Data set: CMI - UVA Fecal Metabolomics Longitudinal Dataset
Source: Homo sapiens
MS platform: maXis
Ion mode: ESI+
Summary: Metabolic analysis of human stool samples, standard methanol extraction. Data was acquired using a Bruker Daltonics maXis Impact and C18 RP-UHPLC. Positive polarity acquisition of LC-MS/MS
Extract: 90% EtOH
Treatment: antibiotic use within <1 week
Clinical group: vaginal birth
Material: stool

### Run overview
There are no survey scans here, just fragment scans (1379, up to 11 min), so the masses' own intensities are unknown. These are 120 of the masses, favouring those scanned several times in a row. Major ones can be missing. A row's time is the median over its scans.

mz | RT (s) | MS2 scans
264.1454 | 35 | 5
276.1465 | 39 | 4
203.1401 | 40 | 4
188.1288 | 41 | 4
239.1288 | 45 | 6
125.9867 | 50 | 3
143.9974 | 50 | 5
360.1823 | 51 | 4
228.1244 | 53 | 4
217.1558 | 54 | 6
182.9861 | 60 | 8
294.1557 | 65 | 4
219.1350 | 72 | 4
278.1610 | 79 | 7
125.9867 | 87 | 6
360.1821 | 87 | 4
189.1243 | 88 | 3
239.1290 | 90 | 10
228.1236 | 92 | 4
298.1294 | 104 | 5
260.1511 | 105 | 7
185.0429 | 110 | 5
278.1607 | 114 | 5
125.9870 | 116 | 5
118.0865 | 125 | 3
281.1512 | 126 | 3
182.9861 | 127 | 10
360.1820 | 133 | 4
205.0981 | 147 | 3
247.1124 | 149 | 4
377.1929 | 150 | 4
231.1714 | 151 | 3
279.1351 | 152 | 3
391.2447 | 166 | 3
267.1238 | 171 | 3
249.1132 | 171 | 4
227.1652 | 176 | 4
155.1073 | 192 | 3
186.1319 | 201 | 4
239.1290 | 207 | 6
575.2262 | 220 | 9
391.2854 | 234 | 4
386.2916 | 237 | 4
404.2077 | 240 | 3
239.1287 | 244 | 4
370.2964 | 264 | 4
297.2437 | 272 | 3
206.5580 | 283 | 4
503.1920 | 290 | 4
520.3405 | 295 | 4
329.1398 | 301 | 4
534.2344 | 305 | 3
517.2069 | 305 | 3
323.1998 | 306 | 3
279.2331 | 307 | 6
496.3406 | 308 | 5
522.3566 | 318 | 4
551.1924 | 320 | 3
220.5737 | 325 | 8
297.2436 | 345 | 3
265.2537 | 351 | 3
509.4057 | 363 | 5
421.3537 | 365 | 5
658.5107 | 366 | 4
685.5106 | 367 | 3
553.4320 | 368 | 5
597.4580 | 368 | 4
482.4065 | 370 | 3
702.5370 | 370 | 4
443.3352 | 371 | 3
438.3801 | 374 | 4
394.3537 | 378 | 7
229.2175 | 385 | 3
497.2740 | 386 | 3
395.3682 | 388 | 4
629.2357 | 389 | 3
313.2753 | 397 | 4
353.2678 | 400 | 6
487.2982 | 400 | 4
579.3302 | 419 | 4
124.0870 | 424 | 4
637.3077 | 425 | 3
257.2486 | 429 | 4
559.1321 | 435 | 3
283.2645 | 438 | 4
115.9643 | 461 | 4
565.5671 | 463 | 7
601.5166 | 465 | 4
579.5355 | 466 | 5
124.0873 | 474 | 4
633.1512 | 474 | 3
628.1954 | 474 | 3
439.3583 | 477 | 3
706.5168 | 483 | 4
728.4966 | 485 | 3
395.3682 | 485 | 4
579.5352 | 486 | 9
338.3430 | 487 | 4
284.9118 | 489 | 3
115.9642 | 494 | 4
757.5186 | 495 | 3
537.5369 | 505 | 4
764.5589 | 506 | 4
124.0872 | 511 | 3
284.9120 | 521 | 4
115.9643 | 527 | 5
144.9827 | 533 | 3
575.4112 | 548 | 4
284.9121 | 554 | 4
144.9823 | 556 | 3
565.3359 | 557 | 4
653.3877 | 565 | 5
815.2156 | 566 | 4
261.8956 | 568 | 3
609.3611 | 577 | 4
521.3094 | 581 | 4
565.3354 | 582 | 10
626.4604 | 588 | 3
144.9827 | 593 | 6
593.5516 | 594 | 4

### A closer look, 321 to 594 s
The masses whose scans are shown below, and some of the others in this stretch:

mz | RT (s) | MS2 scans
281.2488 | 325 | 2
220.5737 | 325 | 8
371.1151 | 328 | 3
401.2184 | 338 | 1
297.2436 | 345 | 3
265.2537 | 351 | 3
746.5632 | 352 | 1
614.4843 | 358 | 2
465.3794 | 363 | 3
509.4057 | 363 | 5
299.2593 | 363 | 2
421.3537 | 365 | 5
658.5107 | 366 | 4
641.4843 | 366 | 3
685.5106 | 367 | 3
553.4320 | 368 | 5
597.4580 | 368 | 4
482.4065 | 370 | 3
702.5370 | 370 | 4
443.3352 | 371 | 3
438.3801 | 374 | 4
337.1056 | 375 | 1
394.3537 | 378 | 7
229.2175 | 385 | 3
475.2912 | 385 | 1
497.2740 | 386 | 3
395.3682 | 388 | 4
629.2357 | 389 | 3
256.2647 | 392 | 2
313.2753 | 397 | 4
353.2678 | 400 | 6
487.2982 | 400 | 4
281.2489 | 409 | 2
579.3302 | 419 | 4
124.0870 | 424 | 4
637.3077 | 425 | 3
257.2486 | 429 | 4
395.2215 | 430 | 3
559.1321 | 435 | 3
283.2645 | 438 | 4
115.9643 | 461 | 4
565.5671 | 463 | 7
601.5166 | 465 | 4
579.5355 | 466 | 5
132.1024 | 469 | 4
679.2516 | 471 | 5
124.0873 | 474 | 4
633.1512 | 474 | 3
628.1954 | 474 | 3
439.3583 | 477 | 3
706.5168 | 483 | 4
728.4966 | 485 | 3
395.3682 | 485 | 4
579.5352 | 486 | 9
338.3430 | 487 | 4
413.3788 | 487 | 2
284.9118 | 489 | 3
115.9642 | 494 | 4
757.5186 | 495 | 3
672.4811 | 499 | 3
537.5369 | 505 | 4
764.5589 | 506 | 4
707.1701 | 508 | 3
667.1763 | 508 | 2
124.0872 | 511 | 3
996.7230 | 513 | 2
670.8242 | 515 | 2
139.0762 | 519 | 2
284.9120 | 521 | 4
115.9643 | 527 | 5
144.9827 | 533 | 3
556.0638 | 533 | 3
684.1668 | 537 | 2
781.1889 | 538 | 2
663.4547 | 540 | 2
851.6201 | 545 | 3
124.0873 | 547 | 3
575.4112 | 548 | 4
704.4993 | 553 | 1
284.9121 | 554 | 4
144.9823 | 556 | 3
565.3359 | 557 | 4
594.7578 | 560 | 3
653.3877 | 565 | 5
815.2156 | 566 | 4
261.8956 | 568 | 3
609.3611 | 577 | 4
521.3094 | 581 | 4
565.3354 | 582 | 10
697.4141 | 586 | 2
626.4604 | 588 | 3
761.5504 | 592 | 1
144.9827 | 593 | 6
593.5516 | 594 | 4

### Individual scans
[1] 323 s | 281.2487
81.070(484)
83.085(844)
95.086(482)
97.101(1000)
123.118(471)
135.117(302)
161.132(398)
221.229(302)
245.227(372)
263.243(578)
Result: Composition C18H33O2+; not identified further.
Assigned peaks:
245.227: C18H29+ (2 H2O lost)
135.117: C10H15+ (C8H18O2 lost)
97.101: C7H13+ (C11H20O2 lost)
95.086: C7H11+ (C11H22O2 lost)
83.085: C6H11+ (C12H22O2 lost)
81.070: C6H9+

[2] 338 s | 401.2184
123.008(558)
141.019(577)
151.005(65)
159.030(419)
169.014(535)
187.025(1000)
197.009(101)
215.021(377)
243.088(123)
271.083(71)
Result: Ion C20H33O8+, likely [M+H]+ of C20H32O8; structure open.
Assigned peaks:
271.083: C12H15O7+ (C8H18O lost)
243.088: C11H15O6+ (C9H18O2 lost)
197.009: C8H5O6+
187.025: C7H7O6+
169.014: C7H5O5+
159.030: C6H7O5+
141.019: C6H5O4+

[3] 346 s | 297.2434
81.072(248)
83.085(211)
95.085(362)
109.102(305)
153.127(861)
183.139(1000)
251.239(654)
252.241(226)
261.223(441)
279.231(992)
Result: Composition C18H33O3+; not identified further.
Assigned peaks:
279.231: C18H31O2+ (H2O lost)
261.223: C18H29O+ (2 H2O lost)
251.239: C17H31O+ (CH2O2 lost)
183.139: C11H19O2+ (C7H14O lost)
153.127: C10H17O+ (C8H16O2 lost)
109.102: C8H13+ (C10H20O3 lost)
95.085: C7H11+
83.085: C6H11+

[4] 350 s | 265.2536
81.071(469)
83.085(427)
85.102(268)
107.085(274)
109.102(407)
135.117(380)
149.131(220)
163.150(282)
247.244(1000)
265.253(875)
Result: Composition C18H33O+; not identified further.
Assigned peaks:
265.253: precursor
247.244: C18H31+ (H2O lost)
135.117: C10H15+ (C8H18O lost)
109.102: C8H13+ (C10H20O lost)
107.085: C8H11+ (C10H22O lost)
85.102: C6H13+ (C12H20O lost)
83.085: C6H11+ (C12H22O lost)
81.071: C6H9+ (C12H24O lost)

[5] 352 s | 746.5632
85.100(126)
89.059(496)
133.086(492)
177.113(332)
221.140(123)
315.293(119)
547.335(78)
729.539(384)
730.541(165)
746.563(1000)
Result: Composition C37H80NO13+; not identified further.
Assigned peaks:
746.563: precursor
729.539: C37H77O13+ (NH3 lost)
547.335: C24H51O13+ (C13H29N lost)
315.293: C22H37N+•
221.140: C10H21O5+
177.113: C8H17O4+
133.086: C6H13O3+
89.059: C4H9O2+

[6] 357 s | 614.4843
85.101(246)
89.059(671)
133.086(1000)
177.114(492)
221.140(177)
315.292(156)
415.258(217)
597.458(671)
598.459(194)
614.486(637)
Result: [M+NH4]+ of C31H64O10; a weak lead is CCCCCCCCCCCCCOCCOCCOCCOCCOCCOCCOCCOCCOCCO or something close to it.
Possible structures for C31H64O10 [M+NH4]+ (probability):
CCCCCCCCCCCCCOCCOCCOCCOCCOCCOCCOCCOCCOCCO, p=0.37
CC(C)CCCCCCCCCCOCCOCCOCCOCCOCCOCCOCCOCCOCCO, p=0.06
CCCCCCCCCCC(C)COCCOCCOCCOCCOCCOCCOCCOCCOCCO, p=0.04
other, p=0.53
Assigned peaks:
614.486: precursor
597.458: C31H65O10+ (NH3 lost)
415.258: C18H39O10+ (C13H29N lost)
221.140: C10H21O5+
133.086: C6H13O3+
89.059: C4H9O2+
85.101: C6H13+

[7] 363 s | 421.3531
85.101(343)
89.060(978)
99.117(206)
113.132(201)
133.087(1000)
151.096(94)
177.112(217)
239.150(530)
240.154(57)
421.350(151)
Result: Ion C23H49O6+, likely [M+H]+ of C23H48O6; structure open.
Possible structures for C23H48O6 [M+H]+ (probability):
2-[2-[2-[2-(2-tridecoxyethoxy)ethoxy]ethoxy]ethoxy]ethanol, CCCCCCCCCCCCCOCCOCCOCCOCCOCCO, p=0.46
CC(C)CC(C)CC(C)CC(C)COCCOCCOCCOCCOCCO, p=0.04
CC(C)CC(C)CCCC(C)CCOCCOCCOCCOCCOCCO, p=0.03
other, p=0.47
Assigned peaks:
421.350: precursor
239.150: C10H23O6+ (C13H26 lost)
113.132: C8H17+
99.117: C7H15+
85.101: C6H13+

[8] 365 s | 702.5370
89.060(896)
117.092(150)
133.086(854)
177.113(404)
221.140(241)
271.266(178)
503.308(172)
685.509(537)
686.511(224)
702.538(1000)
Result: Composition C35H76NO12+; not identified further.
Assigned peaks:
702.538: precursor
685.509: C35H73O12+ (NH3 lost)
503.308: C22H47O12+ (C13H29N lost)
221.140: C10H21O5+
177.113: C8H17O4+
133.086: C6H13O3+
117.092: C6H13O2+
89.060: C4H9O2+

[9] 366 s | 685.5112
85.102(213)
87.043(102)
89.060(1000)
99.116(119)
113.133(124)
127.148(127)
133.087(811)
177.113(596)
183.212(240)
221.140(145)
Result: [M+H]+ of C35H72O12; a weak lead is CCCCCCCCCCCCCOCCOCCOCCOCCOCCOCCOCCOCCOCCOCCOCCO or something close to it.
Possible structures for C35H72O12 [M+H]+ (probability):
CCCCCCCCCCCCCOCCOCCOCCOCCOCCOCCOCCOCCOCCOCCOCCO, p=0.37
CC(C)CCCCCCCCCCOCCOCCOCCOCCOCCOCCOCCOCCOCCOCCOCCO, p=0.04
other, p=0.59
Assigned peaks:
221.140: C10H21O5+
183.212: C13H27+
177.113: C8H17O4+
133.087: C6H13O3+
127.148: C9H19+
113.133: C8H17+
89.060: C4H9O2+
87.043: C4H7O2+
85.102: C6H13+

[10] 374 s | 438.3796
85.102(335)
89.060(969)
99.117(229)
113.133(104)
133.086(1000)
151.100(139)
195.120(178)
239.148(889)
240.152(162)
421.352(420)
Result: Ion C23H52NO6+, likely [M+NH4]+ of C23H48O6; structure open. Class: Organooxygen compounds.
Assigned peaks:
421.352: C23H49O6+ (NH3 lost)
239.148: C10H23O6+ (C13H29N lost)
151.100: C9H13NO+•
113.133: C8H17+
99.117: C7H15+
85.102: C6H13+

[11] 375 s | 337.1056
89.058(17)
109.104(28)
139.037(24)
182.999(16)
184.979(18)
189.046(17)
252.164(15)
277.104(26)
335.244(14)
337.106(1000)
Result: Tentative composition C18H18NaO5+.

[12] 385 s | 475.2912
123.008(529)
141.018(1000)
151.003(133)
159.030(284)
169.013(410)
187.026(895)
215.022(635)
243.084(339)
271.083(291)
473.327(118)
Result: Ion C24H43O9+, likely [M+H]+ of C24H42O9; structure open.
Possible structures for C24H42O9 [M+H]+ (probability):
CCCCOC(=O)CC(C(=O)OCCCC)C(C(=O)OCCCC)C(O)C(=O)OCCCC (in silico), p=0.12
other, p=0.88
Assigned peaks:
169.013: C7H5O5+
159.030: C6H7O5+
141.018: C6H5O4+

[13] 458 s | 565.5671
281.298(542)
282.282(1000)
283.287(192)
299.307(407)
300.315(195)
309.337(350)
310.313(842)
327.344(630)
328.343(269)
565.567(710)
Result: Tentative composition C36H73N2O2+.

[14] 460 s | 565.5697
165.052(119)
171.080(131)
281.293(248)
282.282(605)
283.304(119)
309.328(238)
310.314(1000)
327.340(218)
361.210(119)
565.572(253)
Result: Composition C36H73N2O2+; not identified further. A better scan would help confirm this. Much of the strong signal is not assigned to this ion.

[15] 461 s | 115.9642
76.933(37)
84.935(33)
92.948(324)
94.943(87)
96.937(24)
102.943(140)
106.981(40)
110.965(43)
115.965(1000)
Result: Reads as inorganic or metal-containing ion.

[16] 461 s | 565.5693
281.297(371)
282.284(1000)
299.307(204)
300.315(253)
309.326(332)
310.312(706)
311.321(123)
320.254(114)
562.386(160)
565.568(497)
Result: Composition C36H73N2O2+; not identified further. A better scan would help confirm this.
Assigned peaks:
565.568: precursor
310.312: C20H40NO+
309.326: C20H41N2+
299.307: C18H39N2O+
281.297: C18H37N2+

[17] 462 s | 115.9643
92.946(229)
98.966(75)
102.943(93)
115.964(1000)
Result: Reads as inorganic or metal-containing ion. A better scan would help confirm this.

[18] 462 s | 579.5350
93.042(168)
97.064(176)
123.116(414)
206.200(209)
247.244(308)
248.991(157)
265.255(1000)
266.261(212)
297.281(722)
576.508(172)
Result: Tentative composition C37H71O4+.

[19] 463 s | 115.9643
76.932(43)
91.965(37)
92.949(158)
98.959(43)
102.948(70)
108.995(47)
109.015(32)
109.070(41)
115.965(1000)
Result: Reads as inorganic or metal-containing ion.

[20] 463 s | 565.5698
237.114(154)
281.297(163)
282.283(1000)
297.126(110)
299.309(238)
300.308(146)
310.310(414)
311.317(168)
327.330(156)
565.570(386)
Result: Composition C36H73N2O2+; not identified further. A better scan would help confirm this.

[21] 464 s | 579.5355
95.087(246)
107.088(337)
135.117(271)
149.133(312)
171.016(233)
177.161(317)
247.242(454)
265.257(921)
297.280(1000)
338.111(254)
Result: Tentative composition C37H71O4+. Much of the strong signal is not assigned to this ion.

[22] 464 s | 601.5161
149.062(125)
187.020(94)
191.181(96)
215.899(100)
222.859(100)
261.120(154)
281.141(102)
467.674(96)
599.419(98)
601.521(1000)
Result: Tentative composition C37H70NaO4+. This ion alone may not settle the call.

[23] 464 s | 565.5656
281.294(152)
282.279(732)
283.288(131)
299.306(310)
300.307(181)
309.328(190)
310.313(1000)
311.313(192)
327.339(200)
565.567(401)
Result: [M+H]+ of C36H72N2O2; probably N-[2-(hexadecanoylamino)ethyl]octadecanamide, CCCCCCCCCCCCCCCCCC(=O)NCCNC(=O)CCCCCCCCCCCCCCC or a near isomer. Class: Fatty Acyls.
Assigned peaks:
565.567: precursor
327.339: C20H43N2O+
310.313: C20H40NO+
309.328: C20H41N2+
299.306: C18H39N2O+
282.279: C18H36NO+
281.294: C18H37N2+

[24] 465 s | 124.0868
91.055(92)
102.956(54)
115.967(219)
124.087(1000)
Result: Tentative composition C6H10N3+.

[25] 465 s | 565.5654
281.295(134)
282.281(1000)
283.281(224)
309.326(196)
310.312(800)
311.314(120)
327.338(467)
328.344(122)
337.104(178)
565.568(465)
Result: [M+H]+ of C36H72N2O2; probably N-[2-(hexadecanoylamino)ethyl]octadecanamide, CCCCCCCCCCCCCCCCCC(=O)NCCNC(=O)CCCCCCCCCCCCCCC or a near isomer. A better scan would help confirm this.
Assigned peaks:
565.568: precursor
327.338: C20H43N2O+
310.312: C20H40NO+
309.326: C20H41N2+
282.281: C18H36NO+
281.295: C18H37N2+

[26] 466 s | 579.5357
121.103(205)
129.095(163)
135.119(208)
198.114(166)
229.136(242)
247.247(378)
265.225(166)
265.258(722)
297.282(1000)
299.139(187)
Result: Tentative composition C37H71O4+. Much of the strong signal is not assigned to this ion.

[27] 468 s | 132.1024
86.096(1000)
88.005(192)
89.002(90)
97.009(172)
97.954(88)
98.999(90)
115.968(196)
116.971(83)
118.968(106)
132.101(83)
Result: [M+H]+ of C6H13NO2; a weak lead is Leucine, CC(C)CC(N)C(=O)O or something close to it. A better scan would help confirm this.
Assigned peaks:
132.101: precursor
86.096: C5H12N+ (CH2O2 lost)

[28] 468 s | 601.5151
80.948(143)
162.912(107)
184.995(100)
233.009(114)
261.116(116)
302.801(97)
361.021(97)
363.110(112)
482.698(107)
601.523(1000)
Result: Tentative composition C37H70NaO4+. This ion alone may not settle the call.

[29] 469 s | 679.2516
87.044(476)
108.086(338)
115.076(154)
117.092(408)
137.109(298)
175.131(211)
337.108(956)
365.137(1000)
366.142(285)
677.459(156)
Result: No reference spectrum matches. No formula scored well. Low-mass fragments fit 137.109 C8H13N2+, 115.076 C6H11O2+, 87.044 C4H7O2+.

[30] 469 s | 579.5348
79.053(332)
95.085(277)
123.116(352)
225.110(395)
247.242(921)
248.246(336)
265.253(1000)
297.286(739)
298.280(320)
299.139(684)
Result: Tentative composition C37H71O4+. Much of the strong signal is not assigned to this ion.

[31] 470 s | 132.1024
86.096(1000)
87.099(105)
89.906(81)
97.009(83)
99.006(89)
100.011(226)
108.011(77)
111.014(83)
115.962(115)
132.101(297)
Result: Ion C6H14NO2+, likely [M+H]+ of C6H13NO2; structure open. A better scan would help confirm this.
Possible structures for C6H13NO2 [M+H]+ (probability):
Leucine, CC(C)CC(N)C(=O)O, p=0.47
Isoleucine, CCC(C)C(N)C(=O)O, p=0.06
other, p=0.47
Assigned peaks:
132.101: precursor
86.096: C5H12N+ (CH2O2 lost)

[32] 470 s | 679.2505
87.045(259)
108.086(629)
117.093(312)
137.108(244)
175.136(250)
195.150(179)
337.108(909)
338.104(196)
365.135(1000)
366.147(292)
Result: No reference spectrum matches. No formula scored well. Low-mass fragments fit 137.108 C8H13N2+, 87.045 C4H7O2+.

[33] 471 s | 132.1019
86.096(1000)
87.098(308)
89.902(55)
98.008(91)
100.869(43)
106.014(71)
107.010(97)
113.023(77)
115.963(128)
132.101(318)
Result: [M+H]+ of C6H13NO2; a weak lead is Leucine, CC(C)CC(N)C(=O)O or something close to it.
Assigned peaks:
132.101: precursor
86.096: C5H12N+ (CH2O2 lost)

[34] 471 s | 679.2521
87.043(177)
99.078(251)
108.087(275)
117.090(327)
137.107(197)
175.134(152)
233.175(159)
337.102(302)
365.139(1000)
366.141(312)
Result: Tentative composition C36H35N6O8+.
Assigned peaks:
175.134: C9H19O3+
137.107: C8H13N2+
117.090: C6H13O2+

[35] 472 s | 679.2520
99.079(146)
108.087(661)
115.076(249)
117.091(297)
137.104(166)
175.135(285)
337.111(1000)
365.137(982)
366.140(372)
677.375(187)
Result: Tentative composition C36H35N6O8+.
Assigned peaks:
175.135: C12H17N+•
117.091: C6H13O2+
115.076: C6H11O2+

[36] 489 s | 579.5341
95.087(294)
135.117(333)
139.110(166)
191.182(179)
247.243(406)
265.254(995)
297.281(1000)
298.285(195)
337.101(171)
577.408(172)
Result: Tentative composition C37H71O4+.
Assigned peaks:
297.281: C19H37O2+
265.254: C18H33O+
247.243: C18H31+
135.117: C10H15+
95.087: C7H11+

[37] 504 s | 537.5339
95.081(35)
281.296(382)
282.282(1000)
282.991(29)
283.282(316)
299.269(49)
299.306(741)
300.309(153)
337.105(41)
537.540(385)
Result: [M+H]+ of C34H68N2O2; a weak lead is N-[2-(hexadecanoylamino)ethyl]hexadecanamide, CCCCCCCCCCCCCCCC(=O)NCCNC(=O)CCCCCCCCCCCCCCC or something close to it. Class: Fatty Acyls. A better scan would help confirm this.
Assigned peaks:
537.540: precursor
299.306: C18H39N2O+
299.269: C17H35N2O2+
282.282: C18H36NO+
281.296: C18H37N2+

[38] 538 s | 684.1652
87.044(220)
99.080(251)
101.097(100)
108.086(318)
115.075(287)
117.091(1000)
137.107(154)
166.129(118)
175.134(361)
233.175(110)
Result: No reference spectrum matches. No formula scored well. Low-mass fragments fit 137.107 C8H13N2+, 101.097 C6H13O+, 87.044 C4H7O2+.

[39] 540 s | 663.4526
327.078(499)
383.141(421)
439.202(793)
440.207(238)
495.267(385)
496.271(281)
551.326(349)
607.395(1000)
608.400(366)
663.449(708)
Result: Level 3: C42H63O4P | [M+H]+ | Tris(2,4-di-tert-butylphenyl)phosphate or isomer | CC(C)(C)c1ccc(OP(=O)(Oc2ccc(C(C)(C)C)cc2C(C)(C)C)Oc2ccc(C(C)(C)C)cc2C(C)(C)C)c(C(C)(C)C)c1.
Assigned peaks:
663.449: precursor
607.395: C38H56O4P+ (C4H8 lost)
551.326: C34H48O4P+ (C8H16 lost)
496.271: C30H41O4P+•
495.267: C30H40O4P+ (C12H24 lost)
439.202: C26H32O4P+
383.141: C22H24O4P+
327.078: C18H16O4P+

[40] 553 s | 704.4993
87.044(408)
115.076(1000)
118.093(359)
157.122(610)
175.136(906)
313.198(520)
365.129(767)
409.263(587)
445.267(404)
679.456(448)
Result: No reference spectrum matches. No formula scored well. Low-mass fragments fit 115.076 C6H11O2+, 87.044 C4H7O2+.

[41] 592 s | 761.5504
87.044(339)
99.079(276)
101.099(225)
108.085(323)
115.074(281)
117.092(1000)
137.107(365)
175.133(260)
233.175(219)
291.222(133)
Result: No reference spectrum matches. No formula scored well. Low-mass fragments fit 137.107 C8H13N2+, 117.092 C6H13O2+, 87.044 C4H7O2+.

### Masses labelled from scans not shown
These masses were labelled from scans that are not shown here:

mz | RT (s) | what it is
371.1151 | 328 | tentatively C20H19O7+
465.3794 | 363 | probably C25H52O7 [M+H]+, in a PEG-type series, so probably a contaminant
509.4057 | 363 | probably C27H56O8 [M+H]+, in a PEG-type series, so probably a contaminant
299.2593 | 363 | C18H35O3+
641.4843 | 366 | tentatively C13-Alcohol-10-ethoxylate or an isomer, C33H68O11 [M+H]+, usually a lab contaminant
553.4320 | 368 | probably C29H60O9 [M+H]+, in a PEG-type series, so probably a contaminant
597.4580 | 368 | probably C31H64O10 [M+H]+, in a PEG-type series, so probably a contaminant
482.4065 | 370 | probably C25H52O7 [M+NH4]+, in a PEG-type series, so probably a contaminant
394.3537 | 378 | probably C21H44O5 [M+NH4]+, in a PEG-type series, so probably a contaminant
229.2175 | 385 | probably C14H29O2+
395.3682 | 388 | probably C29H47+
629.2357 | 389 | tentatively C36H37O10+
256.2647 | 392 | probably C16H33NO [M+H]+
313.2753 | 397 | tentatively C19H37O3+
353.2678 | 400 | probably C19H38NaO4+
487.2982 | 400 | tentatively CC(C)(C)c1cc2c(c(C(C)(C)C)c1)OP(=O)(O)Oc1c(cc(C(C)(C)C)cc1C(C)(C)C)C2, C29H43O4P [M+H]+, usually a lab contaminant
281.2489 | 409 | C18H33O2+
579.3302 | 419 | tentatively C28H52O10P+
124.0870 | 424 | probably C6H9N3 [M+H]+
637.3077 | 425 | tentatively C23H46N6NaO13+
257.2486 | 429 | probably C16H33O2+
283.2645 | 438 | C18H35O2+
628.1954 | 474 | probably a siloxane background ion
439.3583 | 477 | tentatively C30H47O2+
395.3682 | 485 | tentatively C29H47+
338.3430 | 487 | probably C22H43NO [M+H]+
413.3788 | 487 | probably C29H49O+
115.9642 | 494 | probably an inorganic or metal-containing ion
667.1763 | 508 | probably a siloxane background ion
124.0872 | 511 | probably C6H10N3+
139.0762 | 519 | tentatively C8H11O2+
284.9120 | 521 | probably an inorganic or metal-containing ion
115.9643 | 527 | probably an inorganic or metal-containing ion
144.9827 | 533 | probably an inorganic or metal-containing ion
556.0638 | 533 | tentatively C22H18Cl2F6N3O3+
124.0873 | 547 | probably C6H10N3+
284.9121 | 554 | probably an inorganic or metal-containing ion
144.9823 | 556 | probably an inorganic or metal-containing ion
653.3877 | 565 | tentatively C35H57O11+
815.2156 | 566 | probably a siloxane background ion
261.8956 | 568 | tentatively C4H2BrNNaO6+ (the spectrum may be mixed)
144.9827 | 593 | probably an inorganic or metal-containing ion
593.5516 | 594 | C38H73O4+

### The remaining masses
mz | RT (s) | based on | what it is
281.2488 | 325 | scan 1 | C18H33O2+
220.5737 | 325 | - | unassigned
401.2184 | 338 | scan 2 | probably C20H32O8 [M+H]+
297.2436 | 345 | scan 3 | C18H33O3+
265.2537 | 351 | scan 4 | C18H33O+
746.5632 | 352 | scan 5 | C37H80NO13+, in a PEG-type series, so probably a contaminant
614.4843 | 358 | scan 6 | tentatively CCCCCCCCCCCCCOCCOCCOCCOCCOCCOCCOCCOCCOCCO or an isomer, C31H64O10 [M+NH4]+, usually a lab contaminant
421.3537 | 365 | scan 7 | probably C23H48O6 [M+H]+, in a PEG-type series, so probably a contaminant
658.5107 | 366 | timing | probably [M+NH4]+ of the molecule that gives 641.4843 (tentatively C13-Alcohol-10-ethoxylate or an isomer), usually a lab contaminant
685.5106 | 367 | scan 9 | tentatively CCCCCCCCCCCCCOCCOCCOCCOCCOCCOCCOCCOCCOCCOCCOCCO or an isomer, C35H72O12 [M+H]+, usually a lab contaminant
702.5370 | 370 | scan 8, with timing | probably [M+NH4]+ of the molecule that gives 685.5106 (C35H72O12), usually a lab contaminant
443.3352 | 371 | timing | probably [M+Na]+ of the molecule that gives 438.3801 (C23H48O6), in a PEG-type series, so probably a contaminant
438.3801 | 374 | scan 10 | probably C23H48O6 [M+NH4]+, in a PEG-type series, so probably a contaminant
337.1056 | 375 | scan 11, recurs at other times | tentatively C18H18NaO5+ (perhaps background, or a peak's tail)
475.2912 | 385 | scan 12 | probably C24H42O9 [M+H]+
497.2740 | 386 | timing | probably [M+Na]+ of the molecule that gives 475.2912 (C24H42O9)
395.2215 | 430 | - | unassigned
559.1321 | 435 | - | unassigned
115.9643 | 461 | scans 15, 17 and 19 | probably an inorganic or metal-containing ion
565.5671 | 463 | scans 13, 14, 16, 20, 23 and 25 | likely N-[2-(hexadecanoylamino)ethyl]octadecanamide or an isomer, C36H72N2O2 [M+H]+, usually a lab contaminant
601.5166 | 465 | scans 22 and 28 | tentatively C37H70NaO4+
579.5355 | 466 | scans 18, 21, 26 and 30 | tentatively C37H71O4+
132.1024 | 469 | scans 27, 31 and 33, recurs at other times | tentatively Leucine or an isomer, C6H13NO2 [M+H]+ (perhaps background, or a peak's tail)
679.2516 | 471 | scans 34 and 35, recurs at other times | tentatively C36H35N6O8+ (perhaps background, or a peak's tail)
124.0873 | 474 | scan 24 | tentatively C6H10N3+
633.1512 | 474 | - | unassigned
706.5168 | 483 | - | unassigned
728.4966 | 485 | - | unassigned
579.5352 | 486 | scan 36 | tentatively C37H71O4+
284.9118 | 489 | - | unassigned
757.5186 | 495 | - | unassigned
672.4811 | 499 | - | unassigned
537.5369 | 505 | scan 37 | tentatively N-[2-(hexadecanoylamino)ethyl]hexadecanamide or an isomer, C34H68N2O2 [M+H]+, usually a lab contaminant
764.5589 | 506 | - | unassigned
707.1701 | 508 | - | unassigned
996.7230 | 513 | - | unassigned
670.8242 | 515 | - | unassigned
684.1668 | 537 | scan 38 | unassigned
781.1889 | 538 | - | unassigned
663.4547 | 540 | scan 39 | tentatively Tris(2,4-di-tert-butylphenyl)phosphate or an isomer, C42H63O4P [M+H]+, usually a lab contaminant
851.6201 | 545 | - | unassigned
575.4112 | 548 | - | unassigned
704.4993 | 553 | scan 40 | unassigned
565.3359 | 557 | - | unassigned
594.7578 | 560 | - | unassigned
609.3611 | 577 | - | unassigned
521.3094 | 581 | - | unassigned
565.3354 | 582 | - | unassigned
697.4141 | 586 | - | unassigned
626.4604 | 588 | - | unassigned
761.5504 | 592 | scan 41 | unassigned

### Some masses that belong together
- At 366 s, 2 masses probably come from one molecule, tentatively C13-Alcohol-10-ethoxylate or an isomer (C33H68O11), usually a lab contaminant: 641.4843 [M+H]+ and 658.5107 [M+NH4]+.
- At 367 s, 2 masses probably come from one molecule, tentatively CCCCCCCCCCCCCOCCOCCOCCOCCOCCOCCOCCOCCOCCOCCOCCO or an isomer (C35H72O12), usually a lab contaminant: 685.5106 [M+H]+ and 702.5370 [M+NH4]+.
- At 374 s, 2 masses probably come from one molecule, C23H48O6, in a PEG-type series, so probably a contaminant: 438.3801 [M+NH4]+ and 443.3352 [M+Na]+.
- At 385 s, 2 masses probably come from one molecule, C24H42O9: 475.2912 [M+H]+ and 497.2740 [M+Na]+.